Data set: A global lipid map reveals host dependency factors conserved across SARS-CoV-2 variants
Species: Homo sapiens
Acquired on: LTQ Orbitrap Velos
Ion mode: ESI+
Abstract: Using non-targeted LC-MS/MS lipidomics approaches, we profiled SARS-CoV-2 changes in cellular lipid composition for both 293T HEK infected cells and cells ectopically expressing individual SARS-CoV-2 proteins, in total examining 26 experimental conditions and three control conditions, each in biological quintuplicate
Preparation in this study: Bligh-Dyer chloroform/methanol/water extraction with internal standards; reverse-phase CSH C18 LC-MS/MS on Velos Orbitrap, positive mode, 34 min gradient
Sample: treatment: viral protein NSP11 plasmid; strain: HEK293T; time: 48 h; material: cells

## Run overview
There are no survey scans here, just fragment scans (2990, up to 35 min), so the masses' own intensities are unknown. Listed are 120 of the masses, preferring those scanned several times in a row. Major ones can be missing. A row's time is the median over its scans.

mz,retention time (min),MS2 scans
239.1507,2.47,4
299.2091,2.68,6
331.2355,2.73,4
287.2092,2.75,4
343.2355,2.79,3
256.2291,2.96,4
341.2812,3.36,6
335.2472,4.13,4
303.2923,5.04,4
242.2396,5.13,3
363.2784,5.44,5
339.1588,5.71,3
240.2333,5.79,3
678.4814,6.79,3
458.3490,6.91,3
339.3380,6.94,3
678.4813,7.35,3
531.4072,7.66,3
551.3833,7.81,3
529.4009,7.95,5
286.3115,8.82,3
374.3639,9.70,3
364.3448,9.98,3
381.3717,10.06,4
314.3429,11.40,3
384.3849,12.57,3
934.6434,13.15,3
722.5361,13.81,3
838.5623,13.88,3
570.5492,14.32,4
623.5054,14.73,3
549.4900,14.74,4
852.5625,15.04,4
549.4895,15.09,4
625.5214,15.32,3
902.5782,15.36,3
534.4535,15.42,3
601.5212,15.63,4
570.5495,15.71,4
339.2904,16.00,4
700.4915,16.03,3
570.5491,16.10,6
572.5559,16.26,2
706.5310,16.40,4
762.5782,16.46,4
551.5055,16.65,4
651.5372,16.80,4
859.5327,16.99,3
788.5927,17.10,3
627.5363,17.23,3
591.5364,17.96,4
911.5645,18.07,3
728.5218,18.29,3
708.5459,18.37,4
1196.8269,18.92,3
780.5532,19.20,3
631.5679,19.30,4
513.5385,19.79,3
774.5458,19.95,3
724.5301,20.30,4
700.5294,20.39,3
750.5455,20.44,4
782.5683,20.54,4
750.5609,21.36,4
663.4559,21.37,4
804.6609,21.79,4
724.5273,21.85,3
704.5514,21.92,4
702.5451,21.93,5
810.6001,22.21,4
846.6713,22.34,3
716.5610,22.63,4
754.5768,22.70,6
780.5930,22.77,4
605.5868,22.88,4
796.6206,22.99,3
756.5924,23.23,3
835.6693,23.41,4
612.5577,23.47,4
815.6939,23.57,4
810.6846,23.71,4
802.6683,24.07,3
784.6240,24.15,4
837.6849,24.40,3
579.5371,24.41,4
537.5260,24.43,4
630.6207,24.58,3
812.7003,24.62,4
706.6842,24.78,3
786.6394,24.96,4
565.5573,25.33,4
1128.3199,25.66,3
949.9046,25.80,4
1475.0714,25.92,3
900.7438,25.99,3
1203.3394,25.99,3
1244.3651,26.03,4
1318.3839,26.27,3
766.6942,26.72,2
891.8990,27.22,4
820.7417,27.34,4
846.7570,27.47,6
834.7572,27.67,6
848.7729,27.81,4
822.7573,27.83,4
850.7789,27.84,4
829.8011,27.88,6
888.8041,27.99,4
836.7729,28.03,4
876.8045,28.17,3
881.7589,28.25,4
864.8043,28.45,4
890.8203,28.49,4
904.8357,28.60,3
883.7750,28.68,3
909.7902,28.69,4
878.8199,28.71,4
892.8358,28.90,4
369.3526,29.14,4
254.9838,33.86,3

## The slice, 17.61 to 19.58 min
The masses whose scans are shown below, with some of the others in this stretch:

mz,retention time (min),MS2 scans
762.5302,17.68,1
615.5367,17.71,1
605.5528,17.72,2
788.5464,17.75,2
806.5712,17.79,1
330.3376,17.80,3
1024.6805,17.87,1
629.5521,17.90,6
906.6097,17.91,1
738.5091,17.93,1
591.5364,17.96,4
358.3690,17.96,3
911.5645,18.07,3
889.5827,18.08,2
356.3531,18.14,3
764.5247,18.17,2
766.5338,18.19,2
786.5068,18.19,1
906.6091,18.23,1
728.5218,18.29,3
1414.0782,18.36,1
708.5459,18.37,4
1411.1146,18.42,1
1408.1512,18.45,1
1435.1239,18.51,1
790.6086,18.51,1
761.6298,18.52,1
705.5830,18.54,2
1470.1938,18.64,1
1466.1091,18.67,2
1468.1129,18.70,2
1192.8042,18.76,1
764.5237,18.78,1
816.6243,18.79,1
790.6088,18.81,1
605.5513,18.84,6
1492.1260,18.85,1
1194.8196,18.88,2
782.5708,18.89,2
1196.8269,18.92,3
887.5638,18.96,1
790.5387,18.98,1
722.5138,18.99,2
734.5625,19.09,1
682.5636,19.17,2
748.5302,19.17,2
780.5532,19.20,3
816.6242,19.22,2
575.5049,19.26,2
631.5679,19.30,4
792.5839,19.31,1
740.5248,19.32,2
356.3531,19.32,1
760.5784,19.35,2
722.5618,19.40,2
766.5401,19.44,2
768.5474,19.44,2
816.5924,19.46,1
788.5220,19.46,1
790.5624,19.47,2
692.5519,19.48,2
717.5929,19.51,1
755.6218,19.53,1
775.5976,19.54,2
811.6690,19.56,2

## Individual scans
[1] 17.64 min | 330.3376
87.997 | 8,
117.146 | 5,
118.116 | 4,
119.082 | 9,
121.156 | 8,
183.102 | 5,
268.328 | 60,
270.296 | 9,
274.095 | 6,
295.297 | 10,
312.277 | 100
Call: Best ion formula, uncertain: C20H44NO2+. Much of the strong signal is not assigned to this ion.

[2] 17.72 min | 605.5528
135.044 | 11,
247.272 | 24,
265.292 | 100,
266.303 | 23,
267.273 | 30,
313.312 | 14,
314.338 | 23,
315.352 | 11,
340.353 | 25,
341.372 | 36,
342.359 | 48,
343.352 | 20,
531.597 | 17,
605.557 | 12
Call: Best ion formula, uncertain: C39H73O4+. This scan alone may not settle the call. Much of the strong signal is not assigned to this ion.

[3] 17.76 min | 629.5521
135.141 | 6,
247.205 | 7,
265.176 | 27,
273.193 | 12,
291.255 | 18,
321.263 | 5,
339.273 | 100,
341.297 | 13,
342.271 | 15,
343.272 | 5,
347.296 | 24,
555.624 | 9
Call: Best ion formula, uncertain: C41H73O4+. This scan alone may not settle the call. Much of the strong signal is not assigned to this ion.

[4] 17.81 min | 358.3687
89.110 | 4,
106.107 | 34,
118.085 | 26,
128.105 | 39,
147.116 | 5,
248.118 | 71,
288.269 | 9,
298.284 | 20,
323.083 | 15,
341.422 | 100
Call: Best ion formula, uncertain: C22H48NO2+.

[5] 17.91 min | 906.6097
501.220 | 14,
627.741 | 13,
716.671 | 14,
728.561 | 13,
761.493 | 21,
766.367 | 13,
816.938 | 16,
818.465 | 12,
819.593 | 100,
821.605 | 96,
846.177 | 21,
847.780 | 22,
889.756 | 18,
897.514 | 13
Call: Best ion formula, uncertain: C47H89NO13P+. This scan alone may not settle the call.

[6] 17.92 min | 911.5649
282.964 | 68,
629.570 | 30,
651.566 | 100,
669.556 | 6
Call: C47H85NaO13P+; most likely C47H85O13P as [M+Na]+. No structure assigned. This scan alone may not settle the call.

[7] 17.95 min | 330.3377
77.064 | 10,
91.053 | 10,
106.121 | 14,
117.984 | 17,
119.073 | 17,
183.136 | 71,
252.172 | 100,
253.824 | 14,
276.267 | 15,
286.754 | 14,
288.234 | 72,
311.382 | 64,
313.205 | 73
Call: Best ion formula, uncertain: C20H44NO2+. Much of the strong signal is not assigned to this ion.

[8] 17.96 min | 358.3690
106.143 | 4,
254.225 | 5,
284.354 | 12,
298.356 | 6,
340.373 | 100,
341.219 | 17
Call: Best ion formula, uncertain: C22H48NO2+. Much of the strong signal is not assigned to this ion.

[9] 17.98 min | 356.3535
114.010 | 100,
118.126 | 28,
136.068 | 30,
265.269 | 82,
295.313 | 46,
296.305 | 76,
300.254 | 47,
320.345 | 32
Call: Composition C22H46NO2+; not identified further.

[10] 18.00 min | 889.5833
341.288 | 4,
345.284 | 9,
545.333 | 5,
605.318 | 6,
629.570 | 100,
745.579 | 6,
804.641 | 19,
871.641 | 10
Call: Elutes with scan 6, and together they fit one molecule, C47H85O13P, as [M+Na]+ there and [M+H]+ here. A weak lead: PI 38:3, C47H85O13P, [M+H]+. This scan alone may not settle the call.
Annotated peaks: 745.579 C42H82O8P+; 629.570 C45H73O+; 545.333 C28H49O10+

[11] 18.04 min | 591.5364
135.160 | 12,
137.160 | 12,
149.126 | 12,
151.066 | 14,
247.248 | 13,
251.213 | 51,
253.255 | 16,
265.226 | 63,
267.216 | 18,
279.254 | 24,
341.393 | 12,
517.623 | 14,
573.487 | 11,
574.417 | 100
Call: Best ion formula, uncertain: C38H71O4+. Much of the strong signal is not assigned to this ion.

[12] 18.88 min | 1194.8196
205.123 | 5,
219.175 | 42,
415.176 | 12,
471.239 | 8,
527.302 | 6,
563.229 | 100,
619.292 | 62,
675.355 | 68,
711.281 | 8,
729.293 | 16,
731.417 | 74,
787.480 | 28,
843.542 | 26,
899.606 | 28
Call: Best ion formula, uncertain: C73H112NO12+.
Annotated peaks: 899.606 C56H83O9+; 843.542 C52H75O9+; 787.480 C48H67O9+; 731.417 C44H59O9+; 729.293 C41H45O12+; 675.355 C40H51O9+; 471.239 C27H35O7+; 415.176 C23H27O7+; 219.175 C15H23O+; 205.123 C13H17O2+

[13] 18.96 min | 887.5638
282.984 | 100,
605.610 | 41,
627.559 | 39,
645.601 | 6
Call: C45H85NaO13P+; most likely C45H85O13P as [M+Na]+. No structure assigned. This scan alone may not settle the call.
Annotated peaks: 627.559 C38H75O6+; 282.984 C5H9NaO10P+

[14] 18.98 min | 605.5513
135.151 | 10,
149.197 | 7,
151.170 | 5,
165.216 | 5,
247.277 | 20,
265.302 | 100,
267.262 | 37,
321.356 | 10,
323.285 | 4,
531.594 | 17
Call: Composition C39H73O4+; not identified further. This scan alone may not settle the call. Much of the strong signal is not assigned to this ion.

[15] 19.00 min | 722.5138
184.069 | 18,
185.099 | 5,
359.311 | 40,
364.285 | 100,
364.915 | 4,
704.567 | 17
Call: C41H73NO7P+; most likely C41H72NO7P as [M+H]+. No structure assigned. This scan alone may not settle the call.
Annotated peaks: 364.285 C22H38NO3+

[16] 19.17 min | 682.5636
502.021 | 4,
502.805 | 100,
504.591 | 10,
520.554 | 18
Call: Reads as inorganic or metal-containing ion.

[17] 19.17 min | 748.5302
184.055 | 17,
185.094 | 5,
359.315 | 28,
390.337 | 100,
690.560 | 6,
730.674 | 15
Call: Best ion formula, uncertain: C43H75NO7P+. This scan alone may not settle the call.

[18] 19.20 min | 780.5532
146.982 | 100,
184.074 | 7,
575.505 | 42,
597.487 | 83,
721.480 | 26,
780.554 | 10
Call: C42H80NNaO8P+; most likely C42H80NO8P as [M+Na]+. No structure assigned.
Annotated peaks: 780.554 C42H80NNaO8P+ precursor; 721.480 C39H71NaO8P+ loss of C3H9N; 575.505 C37H67O4+; 146.982 C2H5NaO4P+

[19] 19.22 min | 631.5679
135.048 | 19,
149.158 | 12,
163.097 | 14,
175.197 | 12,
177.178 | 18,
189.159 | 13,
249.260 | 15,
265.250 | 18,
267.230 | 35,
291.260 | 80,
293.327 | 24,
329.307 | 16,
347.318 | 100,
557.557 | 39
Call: Best ion formula, uncertain: C41H75O4+. Much of the strong signal is not assigned to this ion.

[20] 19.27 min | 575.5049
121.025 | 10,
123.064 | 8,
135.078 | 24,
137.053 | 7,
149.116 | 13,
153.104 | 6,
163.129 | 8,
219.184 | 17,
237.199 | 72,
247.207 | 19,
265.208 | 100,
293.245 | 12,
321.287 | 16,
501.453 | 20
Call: Best ion formula, uncertain: C37H67O4+. This scan alone may not settle the call. Much of the strong signal is not assigned to this ion.

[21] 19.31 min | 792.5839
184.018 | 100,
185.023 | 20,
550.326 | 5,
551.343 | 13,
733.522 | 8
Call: Best ion formula, uncertain: C46H81NO7P+. The selected precursor is its M+2 isotope peak.

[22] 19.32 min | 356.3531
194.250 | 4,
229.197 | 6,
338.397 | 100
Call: Composition C22H46NO2+; not identified further. Much of the strong signal is not assigned to this ion.

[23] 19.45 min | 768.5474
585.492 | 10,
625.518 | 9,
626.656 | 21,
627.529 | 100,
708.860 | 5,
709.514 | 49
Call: Composition C43H77NO8P+; not identified further. The selected precursor is its M+2 isotope peak.

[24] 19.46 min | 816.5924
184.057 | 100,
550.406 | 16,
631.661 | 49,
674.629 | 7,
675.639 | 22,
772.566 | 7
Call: Best ion formula, uncertain: C48H83NO7P+. This scan alone may not settle the call.

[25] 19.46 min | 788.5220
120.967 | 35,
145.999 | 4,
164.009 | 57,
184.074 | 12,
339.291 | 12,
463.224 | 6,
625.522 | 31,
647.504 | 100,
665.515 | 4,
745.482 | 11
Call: Best ion formula, uncertain: C43H76NNaO8P+.
Annotated peaks: 745.482 C41H71NaO8P+ loss of C2H5N; 625.522 C41H69O4+; 463.224 C23H37NaO6P+; 339.291 C21H39O3+; 164.009 C2H8NNaO4P+; 145.999 C2H6NNaO3P+

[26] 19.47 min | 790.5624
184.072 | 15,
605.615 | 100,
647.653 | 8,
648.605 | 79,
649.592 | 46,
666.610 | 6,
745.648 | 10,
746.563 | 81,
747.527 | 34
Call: Best ion formula, uncertain: C42H81NO10P+.

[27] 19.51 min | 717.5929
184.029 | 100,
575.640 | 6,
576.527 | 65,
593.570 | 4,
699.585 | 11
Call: Likely the lipid SM 35:1;O2 (C40H81N2O6P, [M+H]+). This scan alone may not settle the call.
Annotated peaks: 184.029 C8H9O3P+•

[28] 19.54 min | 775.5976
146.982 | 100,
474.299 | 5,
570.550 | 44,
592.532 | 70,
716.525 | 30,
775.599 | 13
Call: Best ion formula, uncertain: C42H84N2O8P+. This scan alone may not settle the call.
Annotated peaks: 775.599 C42H84N2O8P+ precursor; 716.525 C39H75NO8P+ loss of C3H9N; 592.532 C37H70NO4+; 570.550 C38H70N2O+•; 474.299 C24H45NO6P+

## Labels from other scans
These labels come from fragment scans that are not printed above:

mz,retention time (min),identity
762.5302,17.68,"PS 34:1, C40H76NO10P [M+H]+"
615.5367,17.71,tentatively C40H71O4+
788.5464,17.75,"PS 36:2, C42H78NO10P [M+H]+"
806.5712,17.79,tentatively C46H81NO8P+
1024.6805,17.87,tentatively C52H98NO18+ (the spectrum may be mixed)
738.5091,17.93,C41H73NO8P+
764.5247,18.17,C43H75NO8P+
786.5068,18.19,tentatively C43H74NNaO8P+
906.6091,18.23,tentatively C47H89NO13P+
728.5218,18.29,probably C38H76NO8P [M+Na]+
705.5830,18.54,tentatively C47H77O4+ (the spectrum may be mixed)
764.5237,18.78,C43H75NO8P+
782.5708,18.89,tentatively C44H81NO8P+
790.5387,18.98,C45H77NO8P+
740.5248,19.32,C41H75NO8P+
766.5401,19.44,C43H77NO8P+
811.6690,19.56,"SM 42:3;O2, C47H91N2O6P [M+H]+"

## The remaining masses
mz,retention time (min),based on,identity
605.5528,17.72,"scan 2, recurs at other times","tentatively C39H73O4+ (the spectrum may be mixed) (perhaps background, or a peak's tail)"
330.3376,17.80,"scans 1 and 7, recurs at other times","tentatively C20H44NO2+ (the spectrum may be mixed) (perhaps background, or a peak's tail)"
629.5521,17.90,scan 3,tentatively C41H73O4+ (the spectrum may be mixed)
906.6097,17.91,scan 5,tentatively C47H89NO13P+
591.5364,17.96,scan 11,tentatively C38H71O4+ (the spectrum may be mixed)
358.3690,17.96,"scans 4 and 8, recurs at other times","tentatively C22H48NO2+ (perhaps background, or a peak's tail)"
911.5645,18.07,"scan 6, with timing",probably [M+Na]+ of the molecule that gives 889.5827 (tentatively PI 38:3)
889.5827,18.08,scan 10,"tentatively PI 38:3, C47H85O13P [M+H]+"
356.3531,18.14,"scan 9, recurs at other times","probably C22H46NO2+ (perhaps background, or a peak's tail)"
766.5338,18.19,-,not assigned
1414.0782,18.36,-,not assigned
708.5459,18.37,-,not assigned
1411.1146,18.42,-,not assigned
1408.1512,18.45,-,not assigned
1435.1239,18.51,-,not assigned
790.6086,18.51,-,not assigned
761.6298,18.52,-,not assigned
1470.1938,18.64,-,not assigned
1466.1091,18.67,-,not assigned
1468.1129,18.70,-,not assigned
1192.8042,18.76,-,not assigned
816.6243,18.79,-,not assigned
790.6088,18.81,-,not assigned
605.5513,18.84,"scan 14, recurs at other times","probably C39H73O4+ (the spectrum may be mixed) (perhaps background, or a peak's tail)"
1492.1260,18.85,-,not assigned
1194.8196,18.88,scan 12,tentatively C73H112NO12+
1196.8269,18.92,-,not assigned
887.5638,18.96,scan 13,probably C45H85O13P [M+Na]+
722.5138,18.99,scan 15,probably C41H72NO7P [M+H]+
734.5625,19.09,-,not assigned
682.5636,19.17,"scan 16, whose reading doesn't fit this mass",not assigned
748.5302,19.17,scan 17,tentatively C43H75NO7P+
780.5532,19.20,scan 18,probably C42H80NO8P [M+Na]+
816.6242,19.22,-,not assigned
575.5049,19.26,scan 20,tentatively C37H67O4+ (the spectrum may be mixed)
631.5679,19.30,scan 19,tentatively C41H75O4+ (the spectrum may be mixed)
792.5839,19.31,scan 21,perhaps an isotope peak of C46H81NO7P+
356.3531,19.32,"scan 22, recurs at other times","probably C22H46NO2+ (the spectrum may be mixed) (perhaps background, or a peak's tail)"
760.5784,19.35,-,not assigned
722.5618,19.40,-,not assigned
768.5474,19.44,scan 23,perhaps an isotope peak of C43H77NO8P+
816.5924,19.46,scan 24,tentatively C48H83NO7P+
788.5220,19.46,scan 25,tentatively C43H76NNaO8P+
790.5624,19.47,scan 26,tentatively C42H81NO10P+
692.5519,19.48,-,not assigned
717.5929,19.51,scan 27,"likely SM 35:1;O2, C40H81N2O6P [M+H]+"
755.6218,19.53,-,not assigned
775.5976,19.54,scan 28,tentatively C42H84N2O8P+

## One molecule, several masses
- At 18.08 min, 2 masses probably come from one molecule, tentatively PI 38:3 (C47H85O13P): 889.5827 [M+H]+ and 911.5645 [M+Na]+.